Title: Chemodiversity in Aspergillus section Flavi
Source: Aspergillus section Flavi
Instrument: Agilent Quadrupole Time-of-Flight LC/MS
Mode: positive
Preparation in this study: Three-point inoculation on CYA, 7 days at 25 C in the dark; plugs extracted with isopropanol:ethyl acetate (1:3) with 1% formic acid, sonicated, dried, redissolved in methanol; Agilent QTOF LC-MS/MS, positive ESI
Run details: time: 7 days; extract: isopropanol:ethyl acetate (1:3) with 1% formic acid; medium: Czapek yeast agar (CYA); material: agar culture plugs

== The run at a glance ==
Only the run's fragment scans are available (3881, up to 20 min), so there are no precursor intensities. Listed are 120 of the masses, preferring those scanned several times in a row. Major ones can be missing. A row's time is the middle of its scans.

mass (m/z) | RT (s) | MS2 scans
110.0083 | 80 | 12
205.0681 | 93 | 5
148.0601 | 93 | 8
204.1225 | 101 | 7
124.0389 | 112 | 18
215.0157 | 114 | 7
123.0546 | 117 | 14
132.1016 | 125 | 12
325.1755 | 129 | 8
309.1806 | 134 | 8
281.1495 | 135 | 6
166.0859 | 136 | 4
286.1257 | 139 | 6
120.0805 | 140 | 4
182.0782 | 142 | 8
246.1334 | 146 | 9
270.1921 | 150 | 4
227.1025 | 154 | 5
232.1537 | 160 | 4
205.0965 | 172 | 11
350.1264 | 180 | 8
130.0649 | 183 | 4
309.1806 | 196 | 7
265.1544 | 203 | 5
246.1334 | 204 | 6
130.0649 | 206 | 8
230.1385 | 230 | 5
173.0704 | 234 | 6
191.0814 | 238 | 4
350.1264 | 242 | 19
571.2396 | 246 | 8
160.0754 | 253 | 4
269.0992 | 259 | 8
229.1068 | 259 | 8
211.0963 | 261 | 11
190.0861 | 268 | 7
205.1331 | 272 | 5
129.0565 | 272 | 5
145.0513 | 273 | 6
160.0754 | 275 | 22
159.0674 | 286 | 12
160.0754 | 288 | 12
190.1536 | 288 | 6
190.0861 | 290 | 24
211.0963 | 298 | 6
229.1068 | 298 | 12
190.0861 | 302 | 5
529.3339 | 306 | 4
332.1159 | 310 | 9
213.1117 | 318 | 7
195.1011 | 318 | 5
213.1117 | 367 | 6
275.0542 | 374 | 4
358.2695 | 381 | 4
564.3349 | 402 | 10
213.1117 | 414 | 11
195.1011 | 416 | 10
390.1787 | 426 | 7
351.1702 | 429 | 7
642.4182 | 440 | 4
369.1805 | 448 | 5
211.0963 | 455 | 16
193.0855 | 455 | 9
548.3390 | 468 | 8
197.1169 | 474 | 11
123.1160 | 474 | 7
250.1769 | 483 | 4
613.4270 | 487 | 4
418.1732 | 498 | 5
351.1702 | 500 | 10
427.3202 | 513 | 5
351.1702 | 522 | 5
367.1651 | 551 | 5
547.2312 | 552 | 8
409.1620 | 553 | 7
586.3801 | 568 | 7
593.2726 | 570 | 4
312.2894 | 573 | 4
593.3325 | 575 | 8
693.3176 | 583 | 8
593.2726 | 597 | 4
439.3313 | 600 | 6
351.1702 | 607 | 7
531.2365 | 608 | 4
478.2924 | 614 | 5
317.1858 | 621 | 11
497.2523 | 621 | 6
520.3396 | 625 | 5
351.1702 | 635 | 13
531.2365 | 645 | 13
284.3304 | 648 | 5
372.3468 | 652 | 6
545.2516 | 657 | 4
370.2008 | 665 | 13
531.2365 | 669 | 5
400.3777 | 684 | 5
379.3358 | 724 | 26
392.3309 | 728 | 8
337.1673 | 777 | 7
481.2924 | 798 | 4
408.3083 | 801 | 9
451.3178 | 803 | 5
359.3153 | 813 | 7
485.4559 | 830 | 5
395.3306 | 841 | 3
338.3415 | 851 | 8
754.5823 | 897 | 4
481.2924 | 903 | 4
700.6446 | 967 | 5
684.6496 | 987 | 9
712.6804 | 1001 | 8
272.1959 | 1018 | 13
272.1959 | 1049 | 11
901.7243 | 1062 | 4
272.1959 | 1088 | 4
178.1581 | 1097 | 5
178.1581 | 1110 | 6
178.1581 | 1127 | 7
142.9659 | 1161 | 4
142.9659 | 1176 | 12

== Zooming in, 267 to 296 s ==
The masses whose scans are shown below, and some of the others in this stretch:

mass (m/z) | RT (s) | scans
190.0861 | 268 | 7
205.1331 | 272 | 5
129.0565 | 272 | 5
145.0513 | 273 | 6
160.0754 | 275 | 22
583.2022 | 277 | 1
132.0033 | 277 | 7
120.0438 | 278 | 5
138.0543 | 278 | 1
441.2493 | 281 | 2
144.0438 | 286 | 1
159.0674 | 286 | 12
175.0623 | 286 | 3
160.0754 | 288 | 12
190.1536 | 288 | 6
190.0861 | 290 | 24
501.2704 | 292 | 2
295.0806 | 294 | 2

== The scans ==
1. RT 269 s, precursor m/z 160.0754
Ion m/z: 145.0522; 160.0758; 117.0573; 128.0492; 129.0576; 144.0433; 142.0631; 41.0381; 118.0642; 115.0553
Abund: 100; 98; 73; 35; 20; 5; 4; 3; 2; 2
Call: Ion formula C10H10NO+; adduct and structure open. May be an in-source fragment.
Peak assignments: 117.0573 C8H7N+•; 128.0492 C9H6N+ (loss of CH4O); 129.0576 C9H7N+•; 144.0433 C9H6NO+ (loss of CH4); 145.0522 C9H7NO+•; 160.0758 C10H10NO+ (precursor)

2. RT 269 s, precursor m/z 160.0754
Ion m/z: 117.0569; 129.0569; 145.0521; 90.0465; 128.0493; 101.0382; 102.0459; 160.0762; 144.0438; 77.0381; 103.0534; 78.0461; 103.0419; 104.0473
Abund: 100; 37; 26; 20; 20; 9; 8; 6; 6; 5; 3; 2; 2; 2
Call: Ion formula C10H10NO+; adduct and structure open. May be an in-source fragment.
Peak assignments: 77.0381 C6H5+ (loss of C4H5NO); 90.0465 C7H6+•; 101.0382 C8H5+ (loss of C2H5NO); 117.0569 C8H7N+•; 128.0493 C9H6N+ (loss of CH4O); 129.0569 C9H7N+•; 144.0438 C9H6NO+ (loss of CH4); 145.0521 C9H7NO+•; 160.0762 C10H10NO+ (precursor)

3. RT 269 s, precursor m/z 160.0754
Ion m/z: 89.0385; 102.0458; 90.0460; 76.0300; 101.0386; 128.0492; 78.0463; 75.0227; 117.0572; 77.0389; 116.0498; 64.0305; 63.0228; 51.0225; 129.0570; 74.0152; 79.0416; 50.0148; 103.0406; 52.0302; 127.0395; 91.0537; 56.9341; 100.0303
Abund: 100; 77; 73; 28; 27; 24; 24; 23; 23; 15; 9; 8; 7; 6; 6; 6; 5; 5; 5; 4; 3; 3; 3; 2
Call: Ion formula C10H10NO+; adduct and structure open. May be an in-source fragment.
Peak assignments: 51.0225 C4H3+ (loss of C6H7NO); 63.0228 C5H3+ (loss of C5H7NO); 76.0300 C6H4+•; 77.0389 C6H5+ (loss of C4H5NO); 78.0463 C6H6+•; 89.0385 C7H5+ (loss of C3H5NO); 90.0460 C7H6+•; 101.0386 C8H5+ (loss of C2H5NO); 102.0458 C8H6+•; 116.0498 C8H6N+ (loss of C2H4O); 117.0572 C8H7N+•; 128.0492 C9H6N+ (loss of CH4O)

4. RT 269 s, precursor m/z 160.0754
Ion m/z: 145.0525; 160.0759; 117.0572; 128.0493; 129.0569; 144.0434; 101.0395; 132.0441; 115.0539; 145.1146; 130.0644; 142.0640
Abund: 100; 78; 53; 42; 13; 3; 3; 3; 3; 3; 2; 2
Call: Ion formula C10H10NO+; adduct and structure open. May be an in-source fragment.
Peak assignments: 117.0572 C8H7N+•; 128.0493 C9H6N+ (loss of CH4O); 129.0569 C9H7N+•; 145.0525 C9H7NO+•; 160.0759 C10H10NO+ (precursor)

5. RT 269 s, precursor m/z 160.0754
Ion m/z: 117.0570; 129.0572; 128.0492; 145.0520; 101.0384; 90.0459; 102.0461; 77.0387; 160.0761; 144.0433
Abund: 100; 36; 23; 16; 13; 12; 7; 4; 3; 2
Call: Ion formula C10H10NO+; adduct and structure open. May be an in-source fragment.
Peak assignments: 77.0387 C6H5+ (loss of C4H5NO); 90.0459 C7H6+•; 101.0384 C8H5+ (loss of C2H5NO); 117.0570 C8H7N+•; 128.0492 C9H6N+ (loss of CH4O); 129.0572 C9H7N+•; 145.0520 C9H7NO+•; 160.0761 C10H10NO+ (precursor)

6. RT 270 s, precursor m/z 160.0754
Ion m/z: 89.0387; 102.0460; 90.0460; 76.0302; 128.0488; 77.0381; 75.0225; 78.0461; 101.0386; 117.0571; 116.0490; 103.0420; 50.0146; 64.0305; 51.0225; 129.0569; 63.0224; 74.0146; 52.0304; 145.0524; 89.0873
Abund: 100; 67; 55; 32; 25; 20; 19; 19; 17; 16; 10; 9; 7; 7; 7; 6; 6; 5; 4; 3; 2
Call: Ion formula C10H10NO+; adduct and structure open. May be an in-source fragment.
Peak assignments: 51.0225 C4H3+ (loss of C6H7NO); 63.0224 C5H3+ (loss of C5H7NO); 76.0302 C6H4+•; 77.0381 C6H5+ (loss of C4H5NO); 78.0461 C6H6+•; 89.0387 C7H5+ (loss of C3H5NO); 90.0460 C7H6+•; 101.0386 C8H5+ (loss of C2H5NO); 102.0460 C8H6+•; 116.0490 C8H6N+ (loss of C2H4O); 117.0571 C8H7N+•; 128.0488 C9H6N+ (loss of CH4O)

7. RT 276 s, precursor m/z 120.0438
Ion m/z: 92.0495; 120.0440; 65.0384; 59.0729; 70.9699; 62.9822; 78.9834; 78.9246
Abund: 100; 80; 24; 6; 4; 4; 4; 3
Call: Ion C7H6NO+, likely [M+H]+ of C7H5NO; structure open.
Peak assignments: 65.0384 C5H5+ (loss of C2HNO); 92.0495 C6H6N+ (loss of CO); 120.0440 C7H6NO+ (precursor)
Candidates for C7H5NO [M+H]+, with the chance of each: Anthranil, c1ccc2nocc2c1 (0.19); not listed (0.81)

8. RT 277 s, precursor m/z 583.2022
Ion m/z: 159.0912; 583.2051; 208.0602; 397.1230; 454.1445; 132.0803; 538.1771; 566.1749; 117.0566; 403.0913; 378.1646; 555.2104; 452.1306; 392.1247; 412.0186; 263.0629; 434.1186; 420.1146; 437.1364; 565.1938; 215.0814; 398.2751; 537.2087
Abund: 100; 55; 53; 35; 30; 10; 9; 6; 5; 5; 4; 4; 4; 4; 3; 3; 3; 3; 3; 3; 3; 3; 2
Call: Fragments with one fitting formula: 159.0912 C10H11N2+, 132.0803 C9H10N+. Ranked ion formulas (unconfirmed): C28H31N4O10+ 0.40.

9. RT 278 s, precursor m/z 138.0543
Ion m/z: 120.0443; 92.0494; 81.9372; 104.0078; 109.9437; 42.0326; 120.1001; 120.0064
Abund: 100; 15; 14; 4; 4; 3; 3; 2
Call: Ion formula C7H8NO2+; adduct and structure open.
Peak assignments: 92.0494 C6H6N+ (loss of CH2O2); 120.0443 C7H6NO+ (loss of H2O)

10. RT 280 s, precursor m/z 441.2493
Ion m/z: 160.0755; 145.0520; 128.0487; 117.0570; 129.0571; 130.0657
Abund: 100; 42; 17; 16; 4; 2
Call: Ion formula probably C24H33N4O4+.
Peak assignments: 117.0570 C8H7N+•; 128.0487 C9H6N+; 145.0520 C9H7NO+•; 160.0755 C10H10NO+

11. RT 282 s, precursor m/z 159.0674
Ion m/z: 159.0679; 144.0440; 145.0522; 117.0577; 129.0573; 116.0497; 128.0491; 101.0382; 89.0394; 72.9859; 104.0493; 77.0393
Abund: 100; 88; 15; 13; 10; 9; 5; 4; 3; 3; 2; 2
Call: Precursor loses CH2O to 129.0573, C2H2O to 117.0577. Fragments with one fitting formula: 128.0491 C9H6N+, 116.0497 C8H6N+.

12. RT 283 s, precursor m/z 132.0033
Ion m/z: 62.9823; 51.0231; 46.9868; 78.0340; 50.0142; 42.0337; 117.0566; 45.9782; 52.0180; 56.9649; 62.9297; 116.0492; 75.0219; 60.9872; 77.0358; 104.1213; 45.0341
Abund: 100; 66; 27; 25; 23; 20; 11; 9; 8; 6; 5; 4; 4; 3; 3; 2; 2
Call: Likely inorganic or metal-containing ion. A better scan would help confirm this.

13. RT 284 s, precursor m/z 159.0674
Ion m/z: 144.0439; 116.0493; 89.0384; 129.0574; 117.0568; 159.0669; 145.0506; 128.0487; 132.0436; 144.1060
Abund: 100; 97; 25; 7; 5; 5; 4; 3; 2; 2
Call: Fragments with one fitting formula: 116.0493 C8H6N+, 89.0384 C7H5+.

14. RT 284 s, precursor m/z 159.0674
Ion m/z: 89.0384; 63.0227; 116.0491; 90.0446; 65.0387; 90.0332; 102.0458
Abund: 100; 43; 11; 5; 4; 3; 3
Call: Ion C8H7N4+, likely [M+H]+ of C8H6N4; structure open.
Peak assignments: 63.0227 C5H3+ (loss of C3H4N4); 65.0387 C5H5+ (loss of C3H2N4)

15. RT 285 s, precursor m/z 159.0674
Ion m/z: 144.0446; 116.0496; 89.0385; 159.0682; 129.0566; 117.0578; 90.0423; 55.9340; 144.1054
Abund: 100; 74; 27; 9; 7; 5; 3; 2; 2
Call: Fragments with one fitting formula: 116.0496 C8H6N+, 89.0385 C7H5+.

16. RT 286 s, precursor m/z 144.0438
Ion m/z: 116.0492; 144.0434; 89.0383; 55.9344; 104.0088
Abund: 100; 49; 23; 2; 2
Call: Ion formula C9H6NO+; adduct and structure open.
Peak assignments: 89.0383 C7H5+ (loss of C2HNO); 116.0492 C8H6N+ (loss of CO); 144.0434 C9H6NO+ (precursor)

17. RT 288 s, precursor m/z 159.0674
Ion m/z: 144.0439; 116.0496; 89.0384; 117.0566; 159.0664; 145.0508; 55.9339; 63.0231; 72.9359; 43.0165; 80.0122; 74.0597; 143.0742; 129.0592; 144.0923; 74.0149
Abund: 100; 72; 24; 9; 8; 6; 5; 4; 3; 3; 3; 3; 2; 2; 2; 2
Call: Fragments with one fitting formula: 116.0496 C8H6N+, 89.0384 C7H5+.

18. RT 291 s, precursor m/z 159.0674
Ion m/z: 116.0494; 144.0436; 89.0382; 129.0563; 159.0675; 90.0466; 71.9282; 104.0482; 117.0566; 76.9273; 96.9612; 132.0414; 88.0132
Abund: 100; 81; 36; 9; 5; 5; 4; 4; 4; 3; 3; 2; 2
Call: Fragments with one fitting formula: 116.0494 C8H6N+, 89.0382 C7H5+.

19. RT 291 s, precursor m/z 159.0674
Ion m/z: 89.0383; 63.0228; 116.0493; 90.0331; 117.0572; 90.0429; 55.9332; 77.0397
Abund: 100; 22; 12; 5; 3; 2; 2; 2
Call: Ion C8H7N4+, likely [M+H]+ of C8H6N4; structure open.
Peak assignments: 63.0228 C5H3+ (loss of C3H4N4); 90.0331 C6H4N+ (loss of C2H3N3)

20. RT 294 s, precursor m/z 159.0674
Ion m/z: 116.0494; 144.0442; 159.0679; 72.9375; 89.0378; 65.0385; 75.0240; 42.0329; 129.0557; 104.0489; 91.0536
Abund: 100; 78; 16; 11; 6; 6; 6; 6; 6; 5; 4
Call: Fragments with one fitting formula: 116.0494 C8H6N+, 104.0489 C7H6N+, 89.0378 C7H5+, 65.0385 C5H5+, 42.0329 C2H4N+.

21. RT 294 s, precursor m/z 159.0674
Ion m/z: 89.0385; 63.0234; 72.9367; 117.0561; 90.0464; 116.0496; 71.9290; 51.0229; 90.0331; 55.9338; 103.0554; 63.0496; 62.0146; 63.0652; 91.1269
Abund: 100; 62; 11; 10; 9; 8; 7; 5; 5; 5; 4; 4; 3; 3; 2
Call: Ion C8H7N4+, likely [M+H]+ of C8H6N4; structure open.
Peak assignments: 51.0229 C4H3+ (loss of C4H4N4); 63.0234 C5H3+ (loss of C3H4N4); 90.0331 C6H4N+ (loss of C2H3N3)

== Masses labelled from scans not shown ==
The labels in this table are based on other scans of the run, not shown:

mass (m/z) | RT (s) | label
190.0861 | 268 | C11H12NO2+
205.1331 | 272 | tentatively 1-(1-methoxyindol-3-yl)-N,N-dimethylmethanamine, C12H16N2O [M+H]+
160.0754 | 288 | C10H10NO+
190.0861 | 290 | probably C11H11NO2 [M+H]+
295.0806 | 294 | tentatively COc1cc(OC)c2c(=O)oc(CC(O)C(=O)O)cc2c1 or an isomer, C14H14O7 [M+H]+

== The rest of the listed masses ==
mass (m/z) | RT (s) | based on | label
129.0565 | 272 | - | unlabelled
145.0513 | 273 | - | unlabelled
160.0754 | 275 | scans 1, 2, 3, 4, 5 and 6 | C10H10NO+
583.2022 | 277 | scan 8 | unlabelled
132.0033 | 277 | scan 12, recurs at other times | probably an inorganic or metal-containing ion (perhaps background, or a peak's tail)
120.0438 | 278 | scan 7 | probably C7H5NO [M+H]+
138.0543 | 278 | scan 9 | C7H8NO2+
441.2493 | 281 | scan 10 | tentatively C24H33N4O4+
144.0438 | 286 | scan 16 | C9H6NO+
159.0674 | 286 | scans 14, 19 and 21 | probably C8H6N4 [M+H]+
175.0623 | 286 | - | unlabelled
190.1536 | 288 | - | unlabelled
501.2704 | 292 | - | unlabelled